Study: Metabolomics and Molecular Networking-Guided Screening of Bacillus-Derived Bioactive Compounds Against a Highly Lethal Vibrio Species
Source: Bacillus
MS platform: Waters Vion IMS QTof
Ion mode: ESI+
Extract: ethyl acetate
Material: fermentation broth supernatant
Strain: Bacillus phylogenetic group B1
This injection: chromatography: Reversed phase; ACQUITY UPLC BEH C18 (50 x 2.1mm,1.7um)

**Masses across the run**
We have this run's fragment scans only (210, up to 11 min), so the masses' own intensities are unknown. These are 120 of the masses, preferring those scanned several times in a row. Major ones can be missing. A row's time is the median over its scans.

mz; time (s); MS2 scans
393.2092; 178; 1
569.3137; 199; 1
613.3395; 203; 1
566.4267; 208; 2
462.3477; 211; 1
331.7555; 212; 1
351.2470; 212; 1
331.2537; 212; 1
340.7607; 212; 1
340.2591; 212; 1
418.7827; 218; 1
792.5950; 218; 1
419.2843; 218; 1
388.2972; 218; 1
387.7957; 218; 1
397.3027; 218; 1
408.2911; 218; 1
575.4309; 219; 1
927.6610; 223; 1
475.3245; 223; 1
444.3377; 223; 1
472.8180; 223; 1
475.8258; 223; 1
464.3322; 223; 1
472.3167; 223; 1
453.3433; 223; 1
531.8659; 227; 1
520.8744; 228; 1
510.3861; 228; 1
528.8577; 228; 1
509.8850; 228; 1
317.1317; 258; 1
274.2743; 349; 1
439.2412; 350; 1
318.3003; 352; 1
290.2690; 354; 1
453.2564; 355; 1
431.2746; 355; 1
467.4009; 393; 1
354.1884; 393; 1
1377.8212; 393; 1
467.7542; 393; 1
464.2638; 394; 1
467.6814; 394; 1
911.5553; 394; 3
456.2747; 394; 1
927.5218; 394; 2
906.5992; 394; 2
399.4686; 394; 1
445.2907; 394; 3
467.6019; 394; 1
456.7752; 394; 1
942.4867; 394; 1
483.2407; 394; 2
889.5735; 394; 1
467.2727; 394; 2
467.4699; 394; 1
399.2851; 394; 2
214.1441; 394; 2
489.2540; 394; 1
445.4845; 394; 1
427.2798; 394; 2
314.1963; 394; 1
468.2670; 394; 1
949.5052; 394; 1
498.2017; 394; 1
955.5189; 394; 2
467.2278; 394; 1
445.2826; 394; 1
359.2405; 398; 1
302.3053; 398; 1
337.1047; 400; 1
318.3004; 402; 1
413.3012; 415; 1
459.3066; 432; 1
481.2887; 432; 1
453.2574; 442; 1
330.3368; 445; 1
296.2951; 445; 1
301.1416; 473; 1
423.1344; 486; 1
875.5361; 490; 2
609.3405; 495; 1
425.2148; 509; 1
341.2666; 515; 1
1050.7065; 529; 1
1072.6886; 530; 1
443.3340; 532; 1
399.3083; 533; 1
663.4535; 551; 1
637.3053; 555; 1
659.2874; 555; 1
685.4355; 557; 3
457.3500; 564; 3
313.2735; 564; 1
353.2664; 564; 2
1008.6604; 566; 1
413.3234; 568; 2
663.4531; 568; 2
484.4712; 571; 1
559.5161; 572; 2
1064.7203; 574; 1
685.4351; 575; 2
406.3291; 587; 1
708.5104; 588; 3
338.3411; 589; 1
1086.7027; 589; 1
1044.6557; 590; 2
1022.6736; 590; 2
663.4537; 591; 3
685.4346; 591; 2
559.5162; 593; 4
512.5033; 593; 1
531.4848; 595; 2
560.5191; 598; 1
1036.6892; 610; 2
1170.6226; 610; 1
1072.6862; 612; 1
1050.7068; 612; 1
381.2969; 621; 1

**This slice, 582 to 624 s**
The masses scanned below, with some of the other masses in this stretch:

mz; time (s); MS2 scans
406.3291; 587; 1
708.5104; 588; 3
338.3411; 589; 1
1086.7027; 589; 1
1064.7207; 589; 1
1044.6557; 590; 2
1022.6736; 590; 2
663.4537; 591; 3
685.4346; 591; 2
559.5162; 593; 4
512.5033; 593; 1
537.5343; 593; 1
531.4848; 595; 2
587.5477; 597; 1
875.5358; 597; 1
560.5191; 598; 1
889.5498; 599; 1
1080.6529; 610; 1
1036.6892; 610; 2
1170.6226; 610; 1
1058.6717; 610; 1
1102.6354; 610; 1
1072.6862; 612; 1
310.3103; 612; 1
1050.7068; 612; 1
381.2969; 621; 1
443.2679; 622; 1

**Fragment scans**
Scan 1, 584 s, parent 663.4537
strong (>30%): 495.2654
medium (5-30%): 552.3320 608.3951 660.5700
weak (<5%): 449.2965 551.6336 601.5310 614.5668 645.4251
Best ion formula, uncertain: C42H64O4P+.
Possible structures for C42H63O4P [M+H]+ (probability):
  Tris(2,4-di-tert-butylphenyl)phosphate, CC(C)(C)c1ccc(OP(=O)(Oc2ccc(C(C)(C)C)cc2C(C)(C)C)Oc2ccc(C(C)(C)C)cc2C(C)(C)C)c(C(C)(C)C)c1, p=0.27
  not listed, p=0.73
Fragment ions:
  495.2654 C30H40O4P+

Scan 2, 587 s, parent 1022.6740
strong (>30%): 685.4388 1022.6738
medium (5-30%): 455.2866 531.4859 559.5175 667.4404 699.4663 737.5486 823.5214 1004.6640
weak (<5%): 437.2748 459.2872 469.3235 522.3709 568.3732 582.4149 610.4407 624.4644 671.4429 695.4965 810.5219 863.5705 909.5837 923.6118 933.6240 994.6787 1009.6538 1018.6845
[M+H]+ of C52H91N7O13; probably Surfactin B, CC(C)CCCCCCCCC1CC(=O)NC(CCC(=O)O)C(=O)NC(CC(C)C)C(=O)NC(CC(C)C)C(=O)NC(C(C)C)C(=O)NC(CC(=O)O)C(=O)NC(CC(C)C)C(=O)NC(CC(C)C)C(=O)O1 or a near isomer. Likely class: Peptidomimetics.
Fragment ions:
  1022.6738 C52H92N7O13+ precursor
  1004.6640 C52H90N7O12+
  671.4429 C30H63N4O12+

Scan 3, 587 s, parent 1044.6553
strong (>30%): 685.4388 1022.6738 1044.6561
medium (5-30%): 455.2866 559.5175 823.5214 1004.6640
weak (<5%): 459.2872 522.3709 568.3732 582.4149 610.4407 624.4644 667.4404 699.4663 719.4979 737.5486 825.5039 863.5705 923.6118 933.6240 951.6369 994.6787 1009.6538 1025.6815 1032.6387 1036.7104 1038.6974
Appears at about the same time as scan 2, and together they fit one molecule, C52H91N7O13, as [M+H]+ there and [M+Na]+ here. [M+Na]+ of C52H91N7O13; probably Surfactin B, CC(C)CCCCCCCCC1CC(=O)NC(CCC(=O)O)C(=O)NC(CC(C)C)C(=O)NC(CC(C)C)C(=O)NC(C(C)C)C(=O)NC(CC(=O)O)C(=O)NC(CC(C)C)C(=O)NC(CC(C)C)C(=O)O1 or a near isomer.

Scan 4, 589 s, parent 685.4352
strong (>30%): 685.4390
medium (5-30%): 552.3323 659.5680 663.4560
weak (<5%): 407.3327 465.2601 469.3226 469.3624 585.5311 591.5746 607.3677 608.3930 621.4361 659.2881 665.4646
Composition C42H63NaO4P+; not identified further. This scan alone may not settle the call.

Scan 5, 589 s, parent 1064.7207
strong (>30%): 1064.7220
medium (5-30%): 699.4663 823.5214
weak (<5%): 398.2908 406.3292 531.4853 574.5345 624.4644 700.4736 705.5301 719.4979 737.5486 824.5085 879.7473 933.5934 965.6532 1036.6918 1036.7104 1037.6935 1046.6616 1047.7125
Best ion formula, uncertain: C55H98N7O13+.
Possible structures for C55H97N7O13 [M+H]+ (probability):
  Pumilacidin D, CC(C)CCCCCCCCCCCC1CC(O)=NC(CCC(=O)O)C(O)=NC(CC(C)C)C(O)=NC(CC(C)C)C(O)=NC(CC(C)C)C(O)=NC(CC(=O)O)C(O)=NC(CC(C)C)C(O)=NC(C(C)C)C(=O)O1, p=0.17
  CCC(C)C1NC(=O)C(CC(C)C)NC(=O)C(CC(=O)O)NC(=O)C(CC(C)C)NC(=O)C(CC(C)C)NC(=O)C(CC(C)C)NC(=O)C(CCC(=O)O)NC(=O)CC(CCCCCCCCCCC(C)C)OC1=O, p=0.09
  Daitocidin B2, CCCCCCCCCCCCCC1CC(O)=NC(CCC(=O)O)C(O)=NC(CC(C)C)C(O)=NC(CC(C)C)C(O)=NC(CC(C)C)C(O)=NC(CC(=O)O)C(O)=NC(CC(C)C)C(O)=NC(C(C)CC)C(=O)O1, p=0.03
  not listed, p=0.71
Fragment ions:
  1064.7220 C55H98N7O13+ precursor
  1037.6935 C53H95N7O13+•
  1036.6918 C53H94N7O13+
  965.6532 C50H89N6O12+
  933.5934 C48H81N6O12+
  824.5085 C40H70N7O11+

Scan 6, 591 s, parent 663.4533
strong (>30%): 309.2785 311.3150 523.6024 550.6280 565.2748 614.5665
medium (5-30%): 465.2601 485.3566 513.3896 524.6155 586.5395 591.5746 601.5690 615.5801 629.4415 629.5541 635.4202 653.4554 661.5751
Composition C42H64O4P+; not identified further. This scan alone may not settle the call. Much of the strong signal is not assigned to this ion.

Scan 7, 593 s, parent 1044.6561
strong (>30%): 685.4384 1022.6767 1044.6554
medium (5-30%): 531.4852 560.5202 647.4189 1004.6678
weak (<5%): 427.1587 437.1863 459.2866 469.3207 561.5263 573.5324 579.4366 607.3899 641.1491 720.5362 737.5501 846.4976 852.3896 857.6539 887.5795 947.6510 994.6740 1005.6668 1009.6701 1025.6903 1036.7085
Elutes with scan 2, and together they fit one molecule, C52H91N7O13, as [M+H]+ there and [M+Na]+ here. [M+Na]+ of C52H91N7O13; probably Surfactin B, CC(C)CCCCCCCCC1CC(=O)NC(CCC(=O)O)C(=O)NC(CC(C)C)C(=O)NC(CC(C)C)C(=O)NC(C(C)C)C(=O)NC(CC(=O)O)C(=O)NC(CC(C)C)C(=O)NC(CC(C)C)C(=O)O1 or a near isomer. Likely class: Peptidomimetics.
Fragment ions:
  1044.6554 C52H91N7NaO13+ precursor
  1004.6678 C52H90N7O12+

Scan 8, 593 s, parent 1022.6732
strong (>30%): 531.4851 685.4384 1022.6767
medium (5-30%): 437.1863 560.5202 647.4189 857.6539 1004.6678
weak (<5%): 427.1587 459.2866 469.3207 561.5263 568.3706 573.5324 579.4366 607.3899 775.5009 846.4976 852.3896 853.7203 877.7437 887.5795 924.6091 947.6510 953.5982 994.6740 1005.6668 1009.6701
Tentatively Surfactin B, CC(C)CCCCCCCCC1CC(=O)NC(CCC(=O)O)C(=O)NC(CC(C)C)C(=O)NC(CC(C)C)C(=O)NC(C(C)C)C(=O)NC(CC(=O)O)C(=O)NC(CC(C)C)C(=O)NC(CC(C)C)C(=O)O1 or a related isomer (C52H91N7O13, [M+H]+). This scan alone may not settle the call.
Possible structures for C52H91N7O13 [M+H]+ (probability):
  Surfactin B, CC(C)CCCCCCCCC1CC(=O)NC(CCC(=O)O)C(=O)NC(CC(C)C)C(=O)NC(CC(C)C)C(=O)NC(C(C)C)C(=O)NC(CC(=O)O)C(=O)NC(CC(C)C)C(=O)NC(CC(C)C)C(=O)O1, p=0.12
  not listed, p=0.88
Fragment ions:
  1022.6767 C52H92N7O13+ precursor
  1004.6678 C52H90N7O12+

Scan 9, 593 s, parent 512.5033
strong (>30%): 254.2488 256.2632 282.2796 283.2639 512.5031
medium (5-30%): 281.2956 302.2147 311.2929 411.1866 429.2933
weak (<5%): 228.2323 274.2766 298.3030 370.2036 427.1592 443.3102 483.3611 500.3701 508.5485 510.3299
Best ion formula, uncertain: C32H66NO3+.
Fragment ions:
  512.5031 C32H66NO3+ precursor
  311.2929 C20H39O2+
  283.2639 C18H35O2+
  282.2796 C18H36NO+
  256.2632 C16H34NO+
  254.2488 C16H32NO+

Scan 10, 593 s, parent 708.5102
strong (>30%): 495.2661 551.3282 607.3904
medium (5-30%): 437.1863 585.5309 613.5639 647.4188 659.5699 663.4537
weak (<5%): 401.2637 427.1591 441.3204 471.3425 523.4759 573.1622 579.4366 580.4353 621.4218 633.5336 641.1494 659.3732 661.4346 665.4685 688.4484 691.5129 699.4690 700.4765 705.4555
Neutral losses: C2H7N to 663.4537. Candidate ion formulas, none certain: C37H76NO7P2+ 0.57. Top candidate: [M+H]+ of C37H75NO7P2. Under C37H76NO7P2+: fragments: 663.4537 C35H69O7P2+, 607.3904 C31H61O7P2+, 551.3282 C27H53O7P2+, 495.2661 C23H45O7P2+. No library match.

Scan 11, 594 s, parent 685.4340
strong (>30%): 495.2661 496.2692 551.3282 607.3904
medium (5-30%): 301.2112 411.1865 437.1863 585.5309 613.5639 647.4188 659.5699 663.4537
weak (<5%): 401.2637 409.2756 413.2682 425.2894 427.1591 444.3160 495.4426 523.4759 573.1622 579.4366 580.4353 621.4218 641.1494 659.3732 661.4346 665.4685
[M+Na]+ of C42H63O4P; probably Tris(2,4-di-tert-butylphenyl)phosphate, CC(C)(C)c1ccc(OP(=O)(Oc2ccc(C(C)(C)C)cc2C(C)(C)C)Oc2ccc(C(C)(C)C)cc2C(C)(C)C)c(C(C)(C)C)c1 or a near isomer. Likely class: Organic phosphoric acids and derivatives.
Possible structures for C42H63O4P [M+Na]+ (probability):
  Tris(2,4-di-tert-butylphenyl)phosphate, CC(C)(C)c1ccc(OP(=O)(Oc2ccc(C(C)(C)C)cc2C(C)(C)C)Oc2ccc(C(C)(C)C)cc2C(C)(C)C)c(C(C)(C)C)c1, p=0.38
  not listed, p=0.62
Fragment ions:
  496.2692 C28H42NaO4P+•

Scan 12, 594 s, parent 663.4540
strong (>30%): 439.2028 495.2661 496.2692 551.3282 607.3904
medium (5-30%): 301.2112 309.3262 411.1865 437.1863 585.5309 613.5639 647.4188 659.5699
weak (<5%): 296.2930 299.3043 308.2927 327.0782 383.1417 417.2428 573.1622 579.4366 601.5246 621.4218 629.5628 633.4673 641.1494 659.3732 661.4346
Comes out with scan 11, and together they fit one molecule, C42H63O4P, as [M+Na]+ there and [M+H]+ here. [M+H]+ of C42H63O4P, probably Tris(2,4-di-tert-butylphenyl)phosphate, CC(C)(C)c1ccc(OP(=O)(Oc2ccc(C(C)(C)C)cc2C(C)(C)C)Oc2ccc(C(C)(C)C)cc2C(C)(C)C)c(C(C)(C)C)c1. Likely class: Organic phosphoric acids and derivatives.
Possible structures for C42H63O4P [M+H]+ (probability):
  Tris(2,4-di-tert-butylphenyl)phosphate, CC(C)(C)c1ccc(OP(=O)(Oc2ccc(C(C)(C)C)cc2C(C)(C)C)Oc2ccc(C(C)(C)C)cc2C(C)(C)C)c(C(C)(C)C)c1, p=0.88
  not listed, p=0.12
Fragment ions:
  647.4188 C41H60O4P+
  607.3904 C38H56O4P+
  551.3282 C34H48O4P+
  495.2661 C30H40O4P+
  439.2028 C26H32O4P+
  437.1863 C26H30O4P+
  383.1417 C22H24O4P+

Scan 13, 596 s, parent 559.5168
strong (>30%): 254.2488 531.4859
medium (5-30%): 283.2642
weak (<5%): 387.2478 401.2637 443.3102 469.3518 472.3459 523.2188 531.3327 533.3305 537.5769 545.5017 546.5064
Neutral losses: C2H4 to 531.4859. Candidate ion formulas, none certain: C36H67N2O2+ 0.38. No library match.

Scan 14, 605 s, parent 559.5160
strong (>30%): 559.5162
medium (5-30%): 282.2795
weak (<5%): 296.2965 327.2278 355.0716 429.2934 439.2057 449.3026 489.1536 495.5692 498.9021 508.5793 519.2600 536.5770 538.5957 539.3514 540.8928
Best ion formula, uncertain: C34H68N2NaO2+. Another ion of the same compound would help confirm this.
Fragment ions:
  559.5162 C34H68N2NaO2+ precursor
  296.2965 C19H38NO+
  282.2795 C18H36NO+

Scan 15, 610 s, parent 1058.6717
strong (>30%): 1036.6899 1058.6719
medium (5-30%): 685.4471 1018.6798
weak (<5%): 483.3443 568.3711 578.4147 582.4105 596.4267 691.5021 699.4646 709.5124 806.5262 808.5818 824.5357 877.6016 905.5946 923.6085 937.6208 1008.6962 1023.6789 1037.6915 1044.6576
Best ion formula, uncertain: C53H93N7NaO13+.

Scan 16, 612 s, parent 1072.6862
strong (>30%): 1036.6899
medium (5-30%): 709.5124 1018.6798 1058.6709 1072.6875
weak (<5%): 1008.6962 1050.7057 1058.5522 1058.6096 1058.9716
Best ion formula, uncertain: C54H95N7NaO13+.
Fragment ions:
  1072.6875 C54H95N7NaO13+ precursor
  1058.6709 C53H93N7NaO13+

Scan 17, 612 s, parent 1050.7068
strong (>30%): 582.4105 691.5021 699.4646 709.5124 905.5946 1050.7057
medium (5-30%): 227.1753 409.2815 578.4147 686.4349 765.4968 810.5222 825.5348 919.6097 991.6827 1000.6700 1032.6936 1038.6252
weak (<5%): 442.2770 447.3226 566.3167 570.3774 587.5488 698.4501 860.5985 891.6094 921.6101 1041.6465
Best ion formula, uncertain: C54H96N7O13+. Likely class: Peptidomimetics.
Fragment ions:
  1050.7057 C54H96N7O13+ precursor
  1032.6936 C54H94N7O12+
  1000.6700 C53H90N7O11+
  991.6827 C53H93N5O12+•
  227.1753 C12H23N2O2+

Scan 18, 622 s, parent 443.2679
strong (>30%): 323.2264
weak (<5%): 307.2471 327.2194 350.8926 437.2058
Candidate ion formulas, none certain: C20H45O6P2+ 0.10. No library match.

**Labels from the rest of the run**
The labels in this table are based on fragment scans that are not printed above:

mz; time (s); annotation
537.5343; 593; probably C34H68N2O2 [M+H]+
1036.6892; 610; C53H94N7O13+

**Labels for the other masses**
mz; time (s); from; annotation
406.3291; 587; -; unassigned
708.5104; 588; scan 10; unassigned
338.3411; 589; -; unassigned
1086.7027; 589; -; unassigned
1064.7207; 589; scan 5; tentatively C55H98N7O13+
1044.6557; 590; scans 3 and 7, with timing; probably [M+Na]+ of the molecule that gives 1022.6736 (likely Surfactin B or an isomer)
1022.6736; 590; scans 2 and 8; likely Surfactin B or an isomer, C52H91N7O13 [M+H]+
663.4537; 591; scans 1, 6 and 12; likely Tris(2,4-di-tert-butylphenyl)phosphate, C42H63O4P [M+H]+, usually a lab contaminant
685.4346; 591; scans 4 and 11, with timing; probably [M+Na]+ of the molecule that gives 663.4537 (likely Tris(2,4-di-tert-butylphenyl)phosphate), usually a lab contaminant
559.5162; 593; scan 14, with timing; probably [M+Na]+ of the molecule that gives 537.5343 (C34H68N2O2)
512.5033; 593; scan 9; tentatively C32H66NO3+
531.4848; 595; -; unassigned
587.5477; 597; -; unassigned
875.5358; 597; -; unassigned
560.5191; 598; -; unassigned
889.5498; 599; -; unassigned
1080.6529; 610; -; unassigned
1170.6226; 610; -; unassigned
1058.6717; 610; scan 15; tentatively C53H93N7NaO13+
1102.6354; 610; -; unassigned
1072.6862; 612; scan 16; tentatively C54H95N7NaO13+
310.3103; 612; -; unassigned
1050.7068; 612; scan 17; tentatively C54H96N7O13+
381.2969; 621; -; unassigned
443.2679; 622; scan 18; unassigned

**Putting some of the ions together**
- At 590 s, 2 masses probably come from one molecule, likely Surfactin B or an isomer (C52H91N7O13): 1022.6736 [M+H]+ and 1044.6557 [M+Na]+.
- At 591 s, 2 masses probably come from one molecule, likely Tris(2,4-di-tert-butylphenyl)phosphate (C42H63O4P), usually a lab contaminant: 663.4537 [M+H]+ and 685.4346 [M+Na]+.
- At 593 s, 2 masses probably come from one molecule, C34H68N2O2: 537.5343 [M+H]+ and 559.5162 [M+Na]+.